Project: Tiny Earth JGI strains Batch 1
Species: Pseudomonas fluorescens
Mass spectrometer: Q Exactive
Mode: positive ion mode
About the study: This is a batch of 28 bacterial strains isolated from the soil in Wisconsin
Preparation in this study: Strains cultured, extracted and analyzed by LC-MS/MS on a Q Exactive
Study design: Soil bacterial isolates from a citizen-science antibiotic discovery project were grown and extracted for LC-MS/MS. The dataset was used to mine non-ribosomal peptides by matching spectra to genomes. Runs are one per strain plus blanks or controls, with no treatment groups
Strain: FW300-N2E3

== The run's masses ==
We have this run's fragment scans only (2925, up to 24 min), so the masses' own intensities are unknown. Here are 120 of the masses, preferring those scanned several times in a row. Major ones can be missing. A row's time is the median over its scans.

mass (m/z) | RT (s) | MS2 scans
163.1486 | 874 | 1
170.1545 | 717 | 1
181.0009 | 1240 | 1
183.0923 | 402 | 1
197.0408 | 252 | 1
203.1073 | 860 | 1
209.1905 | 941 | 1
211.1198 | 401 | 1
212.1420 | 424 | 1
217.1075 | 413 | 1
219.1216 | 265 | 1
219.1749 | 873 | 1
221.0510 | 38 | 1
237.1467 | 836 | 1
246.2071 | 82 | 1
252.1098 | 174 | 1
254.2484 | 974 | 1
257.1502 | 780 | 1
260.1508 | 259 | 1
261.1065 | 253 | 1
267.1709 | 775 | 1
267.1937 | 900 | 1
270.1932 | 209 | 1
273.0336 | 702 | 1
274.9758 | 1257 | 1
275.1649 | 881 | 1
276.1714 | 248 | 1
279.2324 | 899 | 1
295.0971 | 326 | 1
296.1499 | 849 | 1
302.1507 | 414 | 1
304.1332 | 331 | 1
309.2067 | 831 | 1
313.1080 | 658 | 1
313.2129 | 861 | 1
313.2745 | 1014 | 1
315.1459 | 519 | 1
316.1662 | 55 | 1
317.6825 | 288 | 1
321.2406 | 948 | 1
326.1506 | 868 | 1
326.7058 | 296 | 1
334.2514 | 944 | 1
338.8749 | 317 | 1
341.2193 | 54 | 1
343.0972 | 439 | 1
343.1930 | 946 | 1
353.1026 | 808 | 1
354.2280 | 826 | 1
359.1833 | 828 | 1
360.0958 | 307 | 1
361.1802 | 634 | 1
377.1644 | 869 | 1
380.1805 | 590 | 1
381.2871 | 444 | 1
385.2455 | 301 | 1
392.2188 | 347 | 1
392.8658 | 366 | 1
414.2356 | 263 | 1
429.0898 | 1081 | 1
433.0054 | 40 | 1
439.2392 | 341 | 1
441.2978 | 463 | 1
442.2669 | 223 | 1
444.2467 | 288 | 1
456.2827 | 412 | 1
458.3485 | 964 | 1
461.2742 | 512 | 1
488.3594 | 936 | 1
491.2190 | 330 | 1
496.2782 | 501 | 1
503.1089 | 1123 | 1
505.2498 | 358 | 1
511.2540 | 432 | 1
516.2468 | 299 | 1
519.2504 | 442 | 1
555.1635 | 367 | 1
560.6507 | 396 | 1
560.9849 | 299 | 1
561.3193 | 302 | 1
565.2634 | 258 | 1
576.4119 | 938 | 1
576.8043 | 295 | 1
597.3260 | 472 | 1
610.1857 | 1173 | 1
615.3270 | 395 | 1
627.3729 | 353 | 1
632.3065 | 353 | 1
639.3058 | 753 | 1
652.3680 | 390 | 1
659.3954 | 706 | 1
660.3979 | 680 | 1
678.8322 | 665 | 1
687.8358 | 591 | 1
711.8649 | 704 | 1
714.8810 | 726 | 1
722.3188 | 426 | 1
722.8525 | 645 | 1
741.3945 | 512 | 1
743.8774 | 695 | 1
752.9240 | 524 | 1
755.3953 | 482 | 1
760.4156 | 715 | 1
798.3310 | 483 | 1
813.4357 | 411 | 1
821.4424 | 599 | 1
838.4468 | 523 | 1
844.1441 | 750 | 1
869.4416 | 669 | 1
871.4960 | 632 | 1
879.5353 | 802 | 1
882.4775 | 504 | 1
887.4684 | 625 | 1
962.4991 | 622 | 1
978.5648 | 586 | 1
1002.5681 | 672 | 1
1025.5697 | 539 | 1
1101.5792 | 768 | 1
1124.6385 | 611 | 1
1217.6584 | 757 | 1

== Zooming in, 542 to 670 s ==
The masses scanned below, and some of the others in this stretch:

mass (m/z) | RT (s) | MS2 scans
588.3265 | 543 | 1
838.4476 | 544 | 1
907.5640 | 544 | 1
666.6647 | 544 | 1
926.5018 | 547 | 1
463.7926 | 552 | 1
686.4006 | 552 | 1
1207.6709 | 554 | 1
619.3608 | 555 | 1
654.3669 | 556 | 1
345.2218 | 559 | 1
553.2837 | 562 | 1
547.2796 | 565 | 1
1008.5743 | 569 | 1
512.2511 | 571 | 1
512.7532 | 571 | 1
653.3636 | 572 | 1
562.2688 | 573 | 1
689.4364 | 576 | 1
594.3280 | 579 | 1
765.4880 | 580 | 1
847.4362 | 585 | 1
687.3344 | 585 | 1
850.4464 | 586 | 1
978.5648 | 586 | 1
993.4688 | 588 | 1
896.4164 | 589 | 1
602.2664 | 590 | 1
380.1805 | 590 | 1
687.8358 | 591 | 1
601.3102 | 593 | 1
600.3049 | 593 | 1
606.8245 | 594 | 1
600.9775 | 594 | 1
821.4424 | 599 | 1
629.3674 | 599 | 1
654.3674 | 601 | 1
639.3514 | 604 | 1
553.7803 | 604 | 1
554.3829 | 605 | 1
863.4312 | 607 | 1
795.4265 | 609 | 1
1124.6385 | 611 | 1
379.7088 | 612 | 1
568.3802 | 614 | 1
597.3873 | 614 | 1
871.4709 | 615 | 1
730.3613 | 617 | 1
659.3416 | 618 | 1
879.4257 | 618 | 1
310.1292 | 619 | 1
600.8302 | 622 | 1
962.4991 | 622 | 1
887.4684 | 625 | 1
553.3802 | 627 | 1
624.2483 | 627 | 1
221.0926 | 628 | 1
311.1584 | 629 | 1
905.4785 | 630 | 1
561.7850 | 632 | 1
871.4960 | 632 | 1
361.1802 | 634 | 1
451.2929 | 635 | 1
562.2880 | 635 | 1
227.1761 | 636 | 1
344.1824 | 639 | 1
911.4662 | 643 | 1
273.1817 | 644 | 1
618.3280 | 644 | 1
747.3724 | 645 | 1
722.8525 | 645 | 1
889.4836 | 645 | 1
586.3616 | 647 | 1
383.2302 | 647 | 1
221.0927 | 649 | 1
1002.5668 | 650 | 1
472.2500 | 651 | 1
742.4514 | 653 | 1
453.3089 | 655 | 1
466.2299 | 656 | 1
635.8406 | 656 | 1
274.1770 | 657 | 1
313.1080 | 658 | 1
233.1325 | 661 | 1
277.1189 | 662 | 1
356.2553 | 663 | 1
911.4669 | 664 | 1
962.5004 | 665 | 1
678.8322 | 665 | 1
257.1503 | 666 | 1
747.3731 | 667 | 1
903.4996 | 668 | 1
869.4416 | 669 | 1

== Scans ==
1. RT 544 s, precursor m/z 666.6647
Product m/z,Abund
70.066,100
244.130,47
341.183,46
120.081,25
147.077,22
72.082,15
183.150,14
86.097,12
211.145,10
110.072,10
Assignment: By mass alone: 147.077 C5H11N2O3+, 120.081 C8H10N+, 110.072 C5H8N3+. Commonly read as 120.081 (phenylalanine immonium), though other structures fit.

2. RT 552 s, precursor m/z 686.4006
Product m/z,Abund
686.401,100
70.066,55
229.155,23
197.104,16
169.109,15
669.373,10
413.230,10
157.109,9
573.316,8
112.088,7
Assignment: Tentatively CCC(C)C(NC(=O)C1CCCN1C(=O)C(Cc1ccccc1)NC(=O)C1CCCN1C(=O)CNC(=O)C(N)CCCNC(=N)N)C(=O)O or a related isomer (C33H51N9O7, [M+H]+). Class: Polypeptides.
Annotated peaks: 70.066 = C4H8N+; 112.088 = C5H10N3+; 157.109 = C6H13N4O+; 169.109 = C7H13N4O+; 197.104 = C8H13N4O2+; 229.155 = C11H21N2O3+; 573.316 = C27H41N8O6+; 669.373 = C33H49N8O7+ loss of NH3; 686.401 = precursor

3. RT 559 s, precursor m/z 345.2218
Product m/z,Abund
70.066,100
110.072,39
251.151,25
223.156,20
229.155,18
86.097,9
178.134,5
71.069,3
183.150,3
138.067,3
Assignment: By mass alone: 110.072 C5H8N3+, 86.097 C5H12N+. Commonly read as 110.072 (histidine immonium), though other structures fit.

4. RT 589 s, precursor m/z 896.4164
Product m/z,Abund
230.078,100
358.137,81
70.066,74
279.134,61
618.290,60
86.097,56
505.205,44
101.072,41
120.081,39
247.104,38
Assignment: By mass alone: 120.081 C8H10N+, 101.072 C4H9N2O+, 86.097 C5H12N+. Commonly read as 120.081 (phenylalanine immonium), though other structures fit.

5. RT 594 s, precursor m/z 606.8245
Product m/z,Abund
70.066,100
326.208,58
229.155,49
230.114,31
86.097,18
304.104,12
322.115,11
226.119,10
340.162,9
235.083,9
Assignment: By mass alone: 86.097 C5H12N+. Commonly read as 86.097 (leucine or isoleucine immonium), though other structures fit.

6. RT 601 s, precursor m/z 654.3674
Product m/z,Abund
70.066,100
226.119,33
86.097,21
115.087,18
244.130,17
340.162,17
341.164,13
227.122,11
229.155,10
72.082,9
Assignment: By mass alone: 115.087 C5H11N2O+, 86.097 C5H12N+. Commonly read as 86.097 (leucine or isoleucine immonium), though other structures fit.

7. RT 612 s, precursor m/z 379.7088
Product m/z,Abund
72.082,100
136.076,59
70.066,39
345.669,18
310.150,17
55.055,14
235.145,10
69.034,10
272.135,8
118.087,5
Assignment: By mass alone: 136.076 C8H10NO+, 118.087 C5H12NO2+. Commonly read as 136.076 (tyrosine immonium), though other structures fit.

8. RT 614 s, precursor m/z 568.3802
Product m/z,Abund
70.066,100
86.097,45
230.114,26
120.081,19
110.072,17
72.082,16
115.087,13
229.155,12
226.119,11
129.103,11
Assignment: By mass alone: 129.103 C6H13N2O+, 120.081 C8H10N+, 115.087 C5H11N2O+, 110.072 C5H8N3+, 86.097 C5H12N+. Commonly read as 120.081 (phenylalanine immonium), 110.072 (histidine immonium), 86.097 (leucine or isoleucine immonium), though other structures fit.

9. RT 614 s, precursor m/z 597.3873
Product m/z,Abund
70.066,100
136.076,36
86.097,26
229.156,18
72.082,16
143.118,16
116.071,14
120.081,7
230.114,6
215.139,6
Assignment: By mass alone: 143.118 C7H15N2O+, 136.076 C8H10NO+, 120.081 C8H10N+, 116.071 C5H10NO2+. Commonly read as 136.076 (tyrosine immonium), though other structures fit.

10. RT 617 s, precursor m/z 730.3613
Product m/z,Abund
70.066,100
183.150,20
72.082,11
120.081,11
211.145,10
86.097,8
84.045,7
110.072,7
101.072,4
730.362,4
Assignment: Tentative composition C35H52N7O8S+. The call may need more than this one scan.
Ranked candidates for C35H51N7O8S [M+H]+: CSCCC(NC(=O)C1CCC(=O)N1)C(=O)N1CCCC1C(=O)NC(Cc1ccccc1)C(=O)N1CCCC1C(=O)NC(CCCCN)C(=O)O (in silico), p=0.14; other, p=0.86
Annotated peaks: 70.066 = C4H8N+; 72.082 = C4H10N+; 84.045 = C4H6NO+; 86.097 = C5H12N+; 101.072 = C4H9N2O+; 110.072 = C5H8N3+; 120.081 = C8H10N+; 183.150 = C10H19N2O+; 211.145 = C11H19N2O2+; 730.362 = precursor

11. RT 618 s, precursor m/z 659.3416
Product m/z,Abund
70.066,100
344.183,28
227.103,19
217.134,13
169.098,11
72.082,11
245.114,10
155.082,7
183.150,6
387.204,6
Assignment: Tentative composition C32H47N6O9+.
Annotated peaks: 70.066 = C4H8N+; 72.082 = C4H10N+; 155.082 = C7H11N2O2+; 169.098 = C8H13N2O2+; 183.150 = C10H19N2O+; 217.134 = C13H17N2O+; 227.103 = C10H15N2O4+; 245.114 = C10H17N2O5+; 344.183 = C15H26N3O6+

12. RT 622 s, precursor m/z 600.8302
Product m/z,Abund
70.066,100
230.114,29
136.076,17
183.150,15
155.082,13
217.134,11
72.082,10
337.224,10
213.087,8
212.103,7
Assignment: By mass alone: 155.082 C7H11N2O2+, 136.076 C8H10NO+. Commonly read as 136.076 (tyrosine immonium), though other structures fit.

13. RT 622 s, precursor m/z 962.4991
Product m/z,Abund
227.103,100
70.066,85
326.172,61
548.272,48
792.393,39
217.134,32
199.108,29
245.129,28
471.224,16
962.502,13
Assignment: Ion C48H68N9O12+, likely [M+H]+ of C48H67N9O12; structure open. Class: Carboxylic acids and derivatives.
Ranked candidates for C48H67N9O12 [M+H]+: CC(NC(=O)C(N)C(C)C)C(=O)N1CCCC1C(=O)NC(Cc1ccccc1)C(=O)N1CCCC1C(=O)NC(CCC(=O)O)C(=O)NC(C(=O)NC(Cc1ccccc1)C(=O)NCC(=O)O)C(C)C (in silico), p=0.11; other, p=0.89
Annotated peaks: 70.066 = C4H8N+; 199.108 = C9H15N2O3+; 217.134 = C13H17N2O+; 227.103 = C10H15N2O4+; 245.129 = C14H17N2O2+; 326.172 = C15H24N3O5+; 471.224 = C23H35O10+; 792.393 = C35H54N9O12+; 962.502 = precursor

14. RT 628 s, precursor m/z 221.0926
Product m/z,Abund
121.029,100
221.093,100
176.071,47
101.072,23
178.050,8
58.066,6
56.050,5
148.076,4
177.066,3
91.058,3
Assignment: Ion C11H13N2O3+, likely [M+H]+ of C11H12N2O3; structure open.
Ranked candidates for C11H12N2O3 [M+H]+: CC1OC(c2ccccc2O)=NC1C(N)=O, p=0.48; CC1N=C(O)C1NC(=O)c1ccccc1O (in silico), p=0.05; other, p=0.47
Annotated peaks: 56.050 = C3H6N+; 58.066 = C3H8N+; 101.072 = C4H9N2O+; 121.029 = C7H5O2+; 176.071 = C10H10NO2+ loss of CH3NO; 178.050 = C9H8NO3+ loss of C2H5N; 221.093 = precursor

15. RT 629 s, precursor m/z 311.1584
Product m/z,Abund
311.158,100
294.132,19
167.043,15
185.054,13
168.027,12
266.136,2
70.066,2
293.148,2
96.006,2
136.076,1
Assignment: Ion C13H24N2NaO5+, likely [M+Na]+ of C13H24N2O5; structure open.
Annotated peaks: 70.066 = C4H8N+; 96.006 = C2H3NNaO2+; 167.043 = C5H8N2NaO3+; 168.027 = C5H7NNaO4+; 185.054 = C5H10N2NaO4+; 293.148 = C13H22N2NaO4+ loss of H2O; 294.132 = C13H21NNaO5+ loss of NH3; 311.158 = precursor

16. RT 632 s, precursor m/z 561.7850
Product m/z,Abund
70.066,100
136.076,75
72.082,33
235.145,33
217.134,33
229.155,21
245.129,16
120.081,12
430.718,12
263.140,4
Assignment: By mass alone: 136.076 C8H10NO+, 120.081 C8H10N+. Commonly read as 136.076 (tyrosine immonium), though other structures fit.

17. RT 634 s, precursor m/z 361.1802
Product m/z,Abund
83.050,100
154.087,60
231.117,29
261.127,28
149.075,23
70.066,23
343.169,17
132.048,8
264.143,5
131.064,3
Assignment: Ion C16H29N2O5S+, likely [M+H]+ of C16H28N2O5S; structure open.
Annotated peaks: 70.066 = C4H8N+; 83.050 = C5H7O+; 132.048 = C5H10NOS+; 149.075 = C5H13N2OS+; 154.087 = C8H12NO2+; 231.117 = C10H19N2O2S+; 261.127 = C11H21N2O3S+; 264.143 = C15H22NOS+; 343.169 = C16H27N2O4S+ loss of H2O

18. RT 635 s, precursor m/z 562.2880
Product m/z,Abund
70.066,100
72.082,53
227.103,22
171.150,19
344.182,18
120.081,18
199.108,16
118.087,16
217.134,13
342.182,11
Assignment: By mass alone: 171.150 C9H19N2O+, 120.081 C8H10N+, 118.087 C5H12NO2+. Commonly read as 120.081 (phenylalanine immonium), though other structures fit.

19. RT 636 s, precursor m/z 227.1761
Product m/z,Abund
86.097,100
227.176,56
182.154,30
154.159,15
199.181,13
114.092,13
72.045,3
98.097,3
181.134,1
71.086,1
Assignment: Composition C12H23N2O2+; not identified further.
Annotated peaks: 86.097 = C5H12N+; 114.092 = C6H12NO+; 154.159 = C10H20N+ loss of C2H3NO2; 182.154 = C11H20NO+ loss of CH3NO; 199.181 = C11H23N2O+ loss of CO; 227.176 = precursor

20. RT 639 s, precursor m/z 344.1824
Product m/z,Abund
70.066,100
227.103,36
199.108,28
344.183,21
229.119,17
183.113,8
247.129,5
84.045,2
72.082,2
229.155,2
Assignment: Ion C15H26N3O6+, likely [M+H]+ of C15H25N3O6; structure open.
Ranked candidates for C15H25N3O6 [M+H]+: Pro-Glu-Val, CC(C)C(NC(=O)C(CCC(=O)O)NC(=O)C1CCCN1)C(=O)O, p=0.59; other, p=0.41
Annotated peaks: 70.066 = C4H8N+; 183.113 = C9H15N2O2+; 199.108 = C9H15N2O3+; 227.103 = C10H15N2O4+; 229.119 = C10H17N2O4+; 247.129 = C10H19N2O5+ loss of C5H7NO; 344.183 = precursor

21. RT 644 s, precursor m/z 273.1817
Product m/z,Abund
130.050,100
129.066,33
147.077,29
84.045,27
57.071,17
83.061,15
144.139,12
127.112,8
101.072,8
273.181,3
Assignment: [M+H]+ of C13H24N2O4; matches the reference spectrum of CCCCCCCC(=O)NC(CCC(N)=O)C(=O)O. Regioisomers cannot be ruled out by MS2.
Annotated peaks: 57.071 = C4H9+ (*CCCC); 83.061 = C4H7N2+; 84.045 = C4H6NO+; 101.072 = C4H9N2O+; 127.112 = C8H15O+ (*C(=O)CCCCCCC); 129.066 = C5H9N2O2+; 130.050 = C5H8NO3+ (*C(CCC(N)=O)C(=O)O); 144.139 = C8H18NO+ (*NC(=O)CCCCCCC); 147.077 = C5H11N2O3+ (*NC(CCC(N)=O)C(=O)O); 273.181 = precursor

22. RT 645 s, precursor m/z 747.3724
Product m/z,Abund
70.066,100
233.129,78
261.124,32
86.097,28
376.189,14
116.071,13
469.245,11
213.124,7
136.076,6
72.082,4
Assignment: Ion C39H51N6O9+, likely [M+H]+ of C39H50N6O9; structure open.
Ranked candidates for C39H50N6O9 [M+H]+: CC(C)CC(NC(=O)C(Cc1ccccc1)NC(=O)C1CCC(=O)N1)C(=O)N1CCCC1C(=O)NC(Cc1ccc(O)cc1)C(=O)N1CCCC1C(=O)O (in silico), p=0.10; other, p=0.90
Annotated peaks: 70.066 = C4H8N+; 86.097 = C5H12N+; 116.071 = C5H10NO2+; 136.076 = C8H10NO+; 213.124 = C10H17N2O3+; 233.129 = C13H17N2O2+; 261.124 = C14H17N2O3+; 376.189 = C19H26N3O5+

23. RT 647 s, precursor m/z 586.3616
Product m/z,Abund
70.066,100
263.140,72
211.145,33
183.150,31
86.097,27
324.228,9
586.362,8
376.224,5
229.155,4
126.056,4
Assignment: Ion C31H48N5O6+, likely [M+H]+ of C31H47N5O6; structure open.
Ranked candidates for C31H47N5O6 [M+H]+: CC(C)CC(N)C(=O)N1CCCC1C(=O)NC(CC(C)C)C(=O)N1CCCC1C(=O)NC(Cc1ccccc1)C(=O)O, p=0.27; CCC(C)C(NC(=O)C1CCCN1C(=O)C(N)CC(C)C)C(=O)N1CCCC1C(=O)NC(Cc1ccccc1)C(=O)O (in silico), p=0.06; CCC(C)C(N)C(=O)N1CCCC1C(=O)NC(CC(C)C)C(=O)N1CCCC1C(=O)NC(Cc1ccccc1)C(=O)O (in silico), p=0.03; other, p=0.64
Annotated peaks: 70.066 = C4H8N+; 86.097 = C5H12N+; 126.056 = C6H8NO2+; 183.150 = C10H19N2O+; 211.145 = C11H19N2O2+; 229.155 = C11H21N2O3+; 263.140 = C14H19N2O3+; 376.224 = C20H30N3O4+; 586.362 = precursor

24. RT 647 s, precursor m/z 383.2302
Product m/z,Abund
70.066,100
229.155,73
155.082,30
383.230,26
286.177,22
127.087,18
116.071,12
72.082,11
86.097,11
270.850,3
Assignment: Ion C18H31N4O5+, likely [M+H]+ of C18H30N4O5; structure open.
Ranked candidates for C18H30N4O5 [M+H]+: CC(C)CC(NC(=O)C1CCCN1C(=O)C1CCCN1C(=O)CN)C(=O)O (in silico), p=0.10; CCC(C)C(NC(=O)C1CCCN1C(=O)C1CCCN1C(=O)CN)C(=O)O (in silico), p=0.06; other, p=0.84
Annotated peaks: 70.066 = C4H8N+; 72.082 = C4H10N+; 86.097 = C5H12N+; 116.071 = C5H10NO2+; 127.087 = C6H11N2O+; 155.082 = C7H11N2O2+; 229.155 = C11H21N2O3+; 286.177 = C13H24N3O4+ loss of C5H7NO; 383.230 = precursor

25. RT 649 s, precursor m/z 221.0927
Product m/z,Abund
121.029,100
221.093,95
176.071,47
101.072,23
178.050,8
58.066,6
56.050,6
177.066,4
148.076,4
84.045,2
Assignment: Ion C11H13N2O3+, likely [M+H]+ of C11H12N2O3; structure open.
Ranked candidates for C11H12N2O3 [M+H]+: CC1OC(c2ccccc2O)=NC1C(N)=O, p=0.48; CC1N=C(O)C1NC(=O)c1ccccc1O (in silico), p=0.05; other, p=0.47
Annotated peaks: 56.050 = C3H6N+; 58.066 = C3H8N+; 101.072 = C4H9N2O+; 121.029 = C7H5O2+; 148.076 = C9H10NO+ loss of C2H3NO2; 176.071 = C10H10NO2+ loss of CH3NO; 177.066 = C9H9N2O2+ loss of C2H4O; 178.050 = C9H8NO3+ loss of C2H5N; 221.093 = precursor

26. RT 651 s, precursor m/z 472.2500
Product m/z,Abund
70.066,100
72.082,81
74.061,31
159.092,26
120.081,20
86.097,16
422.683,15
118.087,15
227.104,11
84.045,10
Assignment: By mass alone: 159.092 C10H11N2+, 120.081 C8H10N+, 118.087 C5H12NO2+, 86.097 C5H12N+. Commonly read as 159.092 (tryptophan immonium), 120.081 (phenylalanine immonium), 86.097 (leucine or isoleucine immonium), though other structures fit.

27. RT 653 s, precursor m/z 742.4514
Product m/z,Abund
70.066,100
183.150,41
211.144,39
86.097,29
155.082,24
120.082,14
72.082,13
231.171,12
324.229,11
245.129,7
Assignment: Ion C38H60N7O8+, likely [M+H]+ of C38H59N7O8; structure open.
Ranked candidates for C38H59N7O8 [M+H]+: CCC(C)C(NC(=O)C(NC(=O)C1CCCN1C(=O)C(Cc1ccccc1)NC(=O)C1CCCN1C(=O)CN)C(C)CC)C(=O)NC(C(=O)O)C(C)C, p=0.48; CCC(C)C(NC(=O)C1CCCN1C(=O)C(Cc1ccccc1)NC(=O)C1CCCN1C(=O)CN)C(=O)NC(CC(C)C)C(=O)NC(C(=O)O)C(C)C, p=0.12; other, p=0.40
Annotated peaks: 70.066 = C4H8N+; 72.082 = C4H10N+; 86.097 = C5H12N+; 120.082 = C8H10N+; 155.082 = C7H11N2O2+; 183.150 = C10H19N2O+; 211.144 = C11H19N2O2+; 231.171 = C11H23N2O3+; 245.129 = C14H17N2O2+; 324.229 = C17H30N3O3+

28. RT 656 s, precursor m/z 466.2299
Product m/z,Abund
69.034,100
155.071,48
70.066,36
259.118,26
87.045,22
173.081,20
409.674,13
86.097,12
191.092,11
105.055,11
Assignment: Composition C20H36NO11+; not identified further.
Annotated peaks: 69.034 = C4H5O+; 87.045 = C4H7O2+; 105.055 = C4H9O3+; 155.071 = C8H11O3+; 173.081 = C8H13O4+; 191.092 = C8H15O5+; 259.118 = C12H19O6+

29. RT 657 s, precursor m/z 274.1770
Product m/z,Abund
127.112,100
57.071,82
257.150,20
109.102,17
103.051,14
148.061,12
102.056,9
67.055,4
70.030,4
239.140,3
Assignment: Ion C12H24N3O4+, likely [M+H]+ of C12H23N3O4; structure open. Class: Carboxylic acids and derivatives.
Annotated peaks: 57.071 = C4H9+; 102.056 = C4H8NO2+; 103.051 = C3H7N2O2+; 109.102 = C8H13+; 127.112 = C8H15O+; 148.061 = C5H10NO4+; 257.150 = C12H21N2O4+ loss of NH3

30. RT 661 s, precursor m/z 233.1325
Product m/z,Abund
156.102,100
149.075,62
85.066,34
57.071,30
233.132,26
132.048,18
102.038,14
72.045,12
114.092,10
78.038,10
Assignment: Ion C10H21N2O2S+, likely [M+H]+ of C10H20N2O2S; structure open. Class: Carboxylic acids and derivatives.
Ranked candidates for C10H20N2O2S [M+H]+: CCC(C)C(=O)NCCC(=O)NCCS (in silico), p=0.15; other, p=0.85
Annotated peaks: 57.071 = C4H9+; 72.045 = C3H6NO+; 78.038 = C2H8NS+; 85.066 = C5H9O+; 102.038 = C4H8NS+; 114.092 = C6H12NO+; 132.048 = C5H10NOS+; 149.075 = C5H13N2OS+ loss of C5H8O; 156.102 = C8H14NO2+ loss of C2H7NS; 233.132 = precursor

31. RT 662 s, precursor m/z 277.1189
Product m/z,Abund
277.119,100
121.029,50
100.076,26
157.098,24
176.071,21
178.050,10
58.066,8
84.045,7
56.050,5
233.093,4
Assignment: Composition C14H17N2O4+; not identified further. Class: Carboxylic acids and derivatives.
Annotated peaks: 56.050 = C3H6N+; 58.066 = C3H8N+; 84.045 = C4H6NO+; 100.076 = C5H10NO+; 121.029 = C7H5O2+; 157.098 = C7H13N2O2+; 176.071 = C10H10NO2+; 178.050 = C9H8NO3+ loss of C5H9NO; 233.093 = C12H13N2O3+ loss of C2H4O; 277.119 = precursor

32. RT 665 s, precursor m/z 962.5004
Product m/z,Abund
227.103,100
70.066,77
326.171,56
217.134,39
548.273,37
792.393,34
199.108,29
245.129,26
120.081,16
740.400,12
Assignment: Ion C48H68N9O12+, likely [M+H]+ of C48H67N9O12; structure open. Class: Carboxylic acids and derivatives.
Annotated peaks: 70.066 = C4H8N+; 120.081 = C8H10N+; 199.108 = C9H15N2O3+; 217.134 = C13H17N2O+; 227.103 = C10H15N2O4+; 245.129 = C14H17N2O2+; 326.171 = C15H24N3O5+; 740.400 = C37H54N7O9+

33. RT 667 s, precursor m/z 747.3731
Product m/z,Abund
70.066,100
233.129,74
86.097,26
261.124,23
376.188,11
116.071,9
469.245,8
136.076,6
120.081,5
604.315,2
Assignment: Ion C39H51N6O9+, likely [M+H]+ of C39H50N6O9; structure open.
Ranked candidates for C39H50N6O9 [M+H]+: CC(C)CC(NC(=O)C(Cc1ccccc1)NC(=O)C1CCC(=O)N1)C(=O)N1CCCC1C(=O)NC(Cc1ccc(O)cc1)C(=O)N1CCCC1C(=O)O (in silico), p=0.10; other, p=0.90
Annotated peaks: 70.066 = C4H8N+; 86.097 = C5H12N+; 116.071 = C5H10NO2+; 120.081 = C8H10N+; 136.076 = C8H10NO+; 233.129 = C13H17N2O2+; 261.124 = C14H17N2O3+; 376.188 = C19H26N3O5+

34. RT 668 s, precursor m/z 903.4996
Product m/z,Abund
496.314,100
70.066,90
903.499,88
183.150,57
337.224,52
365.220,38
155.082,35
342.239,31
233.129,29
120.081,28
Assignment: Ion C47H67N8O10+, likely [M+H]+ of C47H66N8O10; structure open. Class: Carboxylic acids and derivatives.
Ranked candidates for C47H66N8O10 [M+H]+: CCC(C)C(NC(=O)C1CCCN1C(=O)CNC(=O)C1CCCN1C(=O)C(Cc1ccccc1)NC(=O)C1CCCN1C(=O)C(N)Cc1ccc(O)cc1)C(=O)NC(CC(C)C)C(=O)O (in silico), p=0.09; CC(C)CC(NC(=O)C(CC(C)C)NC(=O)C1CCCN1C(=O)CNC(=O)C1CCCN1C(=O)C(Cc1ccccc1)NC(=O)C1CCCN1C(=O)C(N)Cc1ccc(O)cc1)C(=O)O (in silico), p=0.04; other, p=0.87
Annotated peaks: 70.066 = C4H8N+; 120.081 = C8H10N+; 155.082 = C7H11N2O2+; 183.150 = C10H19N2O+; 233.129 = C13H17N2O2+; 342.239 = C15H30N6O3+•; 365.220 = C18H29N4O4+; 903.499 = precursor

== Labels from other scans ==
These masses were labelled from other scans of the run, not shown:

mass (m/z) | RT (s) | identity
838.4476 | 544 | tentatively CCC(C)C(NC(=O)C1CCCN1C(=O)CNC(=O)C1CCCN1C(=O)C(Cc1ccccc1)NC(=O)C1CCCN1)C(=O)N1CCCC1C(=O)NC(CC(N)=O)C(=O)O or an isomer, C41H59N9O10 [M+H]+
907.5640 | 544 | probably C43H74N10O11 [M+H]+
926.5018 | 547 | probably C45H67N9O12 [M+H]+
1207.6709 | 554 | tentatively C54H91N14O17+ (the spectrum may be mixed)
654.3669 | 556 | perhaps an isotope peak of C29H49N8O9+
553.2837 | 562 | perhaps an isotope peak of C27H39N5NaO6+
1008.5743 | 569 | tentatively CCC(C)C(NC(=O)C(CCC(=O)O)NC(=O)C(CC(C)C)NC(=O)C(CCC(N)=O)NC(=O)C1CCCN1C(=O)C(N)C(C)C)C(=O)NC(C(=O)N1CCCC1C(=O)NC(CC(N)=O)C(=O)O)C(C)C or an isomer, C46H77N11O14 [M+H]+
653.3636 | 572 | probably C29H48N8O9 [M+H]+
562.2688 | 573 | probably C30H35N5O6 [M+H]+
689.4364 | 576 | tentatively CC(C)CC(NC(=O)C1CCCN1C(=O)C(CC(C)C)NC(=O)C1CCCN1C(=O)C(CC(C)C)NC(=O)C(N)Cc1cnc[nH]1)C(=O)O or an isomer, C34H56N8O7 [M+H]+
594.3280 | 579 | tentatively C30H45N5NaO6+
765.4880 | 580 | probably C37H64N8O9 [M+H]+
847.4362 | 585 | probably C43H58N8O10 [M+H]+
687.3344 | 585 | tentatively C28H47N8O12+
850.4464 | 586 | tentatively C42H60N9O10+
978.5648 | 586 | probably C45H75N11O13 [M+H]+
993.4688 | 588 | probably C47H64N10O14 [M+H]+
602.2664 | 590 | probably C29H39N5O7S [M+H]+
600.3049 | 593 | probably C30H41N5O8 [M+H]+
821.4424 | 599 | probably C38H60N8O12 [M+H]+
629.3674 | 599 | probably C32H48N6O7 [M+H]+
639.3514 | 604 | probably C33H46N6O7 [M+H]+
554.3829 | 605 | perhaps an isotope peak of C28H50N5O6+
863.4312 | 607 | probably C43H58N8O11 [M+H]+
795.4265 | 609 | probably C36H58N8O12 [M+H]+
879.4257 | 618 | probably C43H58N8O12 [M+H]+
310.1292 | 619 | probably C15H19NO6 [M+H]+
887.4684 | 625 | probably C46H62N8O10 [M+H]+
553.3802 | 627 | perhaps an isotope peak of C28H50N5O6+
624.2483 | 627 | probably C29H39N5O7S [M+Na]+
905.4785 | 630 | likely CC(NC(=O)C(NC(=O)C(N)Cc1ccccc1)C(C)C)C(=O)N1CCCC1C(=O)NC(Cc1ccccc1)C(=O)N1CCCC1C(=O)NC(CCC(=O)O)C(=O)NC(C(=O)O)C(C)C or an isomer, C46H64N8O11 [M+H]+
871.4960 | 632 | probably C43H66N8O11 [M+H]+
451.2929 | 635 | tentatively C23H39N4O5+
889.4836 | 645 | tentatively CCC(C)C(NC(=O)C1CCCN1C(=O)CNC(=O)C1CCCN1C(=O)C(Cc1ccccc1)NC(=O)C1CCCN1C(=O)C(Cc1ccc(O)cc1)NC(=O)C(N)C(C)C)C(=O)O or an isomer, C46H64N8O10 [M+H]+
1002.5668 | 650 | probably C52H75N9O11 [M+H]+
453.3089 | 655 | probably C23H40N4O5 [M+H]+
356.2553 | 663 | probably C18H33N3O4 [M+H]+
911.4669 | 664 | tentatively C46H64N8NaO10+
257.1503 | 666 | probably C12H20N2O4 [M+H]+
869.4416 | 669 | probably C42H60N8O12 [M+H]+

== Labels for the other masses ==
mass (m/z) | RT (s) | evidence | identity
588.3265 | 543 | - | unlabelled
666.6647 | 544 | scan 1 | unlabelled
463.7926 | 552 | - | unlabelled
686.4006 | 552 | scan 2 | tentatively CCC(C)C(NC(=O)C1CCCN1C(=O)C(Cc1ccccc1)NC(=O)C1CCCN1C(=O)CNC(=O)C(N)CCCNC(=N)N)C(=O)O or an isomer, C33H51N9O7 [M+H]+
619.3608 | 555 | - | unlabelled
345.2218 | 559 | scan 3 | unlabelled
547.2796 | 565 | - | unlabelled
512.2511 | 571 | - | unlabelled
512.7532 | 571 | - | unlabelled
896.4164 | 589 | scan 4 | unlabelled
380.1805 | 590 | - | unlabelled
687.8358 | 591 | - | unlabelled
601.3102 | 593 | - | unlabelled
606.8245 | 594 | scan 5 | unlabelled
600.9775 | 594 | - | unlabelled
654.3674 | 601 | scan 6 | unlabelled
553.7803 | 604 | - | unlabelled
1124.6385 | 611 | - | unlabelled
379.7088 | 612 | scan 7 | unlabelled
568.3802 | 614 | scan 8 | unlabelled
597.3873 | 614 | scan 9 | unlabelled
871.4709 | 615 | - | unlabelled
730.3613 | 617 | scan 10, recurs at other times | tentatively C35H52N7O8S+ (perhaps background, or a peak's tail)
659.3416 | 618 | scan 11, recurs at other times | tentatively C32H47N6O9+ (perhaps background, or a peak's tail)
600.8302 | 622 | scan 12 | unlabelled
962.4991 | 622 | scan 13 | probably C48H67N9O12 [M+H]+
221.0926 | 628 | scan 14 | probably C11H12N2O3 [M+H]+
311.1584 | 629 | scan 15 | probably C13H24N2O5 [M+Na]+
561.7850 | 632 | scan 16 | unlabelled
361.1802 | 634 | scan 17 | probably C16H28N2O5S [M+H]+
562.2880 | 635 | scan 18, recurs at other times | unlabelled (perhaps background, or a peak's tail)
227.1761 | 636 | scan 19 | C12H23N2O2+
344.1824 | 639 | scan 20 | probably C15H25N3O6 [M+H]+
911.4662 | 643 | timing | probably [M+Na]+ of the molecule that gives 889.4836 (C46H64N8O10)
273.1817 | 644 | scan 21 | putatively CCCCCCCC(=O)NC(CCC(N)=O)C(=O)O, C13H24N2O4 [M+H]+
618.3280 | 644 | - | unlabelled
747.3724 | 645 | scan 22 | probably C39H50N6O9 [M+H]+
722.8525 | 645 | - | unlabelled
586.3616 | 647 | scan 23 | probably C31H47N5O6 [M+H]+
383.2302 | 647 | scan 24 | probably C18H30N4O5 [M+H]+
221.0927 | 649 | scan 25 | probably C11H12N2O3 [M+H]+
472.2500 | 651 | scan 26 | unlabelled
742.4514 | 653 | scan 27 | probably C38H59N7O8 [M+H]+
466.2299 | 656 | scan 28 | C20H36NO11+
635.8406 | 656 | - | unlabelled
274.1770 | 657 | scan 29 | probably C12H23N3O4 [M+H]+
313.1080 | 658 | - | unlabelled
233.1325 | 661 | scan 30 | probably C10H20N2O2S [M+H]+
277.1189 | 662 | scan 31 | C14H17N2O4+
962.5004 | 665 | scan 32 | probably C48H67N9O12 [M+H]+
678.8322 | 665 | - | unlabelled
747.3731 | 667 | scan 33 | probably C39H50N6O9 [M+H]+
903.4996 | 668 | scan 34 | probably C47H66N8O10 [M+H]+

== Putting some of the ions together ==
- At 645 s, 2 masses probably come from one molecule, tentatively CCC(C)C(NC(=O)C1CCCN1C(=O)CNC(=O)C1CCCN1C(=O)C(Cc1ccccc1)NC(=O)C1CCCN1C(=O)C(Cc1ccc(O)cc1)NC(=O)C(N)C(C)C)C(=O)O or an isomer (C46H64N8O10): 889.4836 [M+H]+ and 911.4662 [M+Na]+.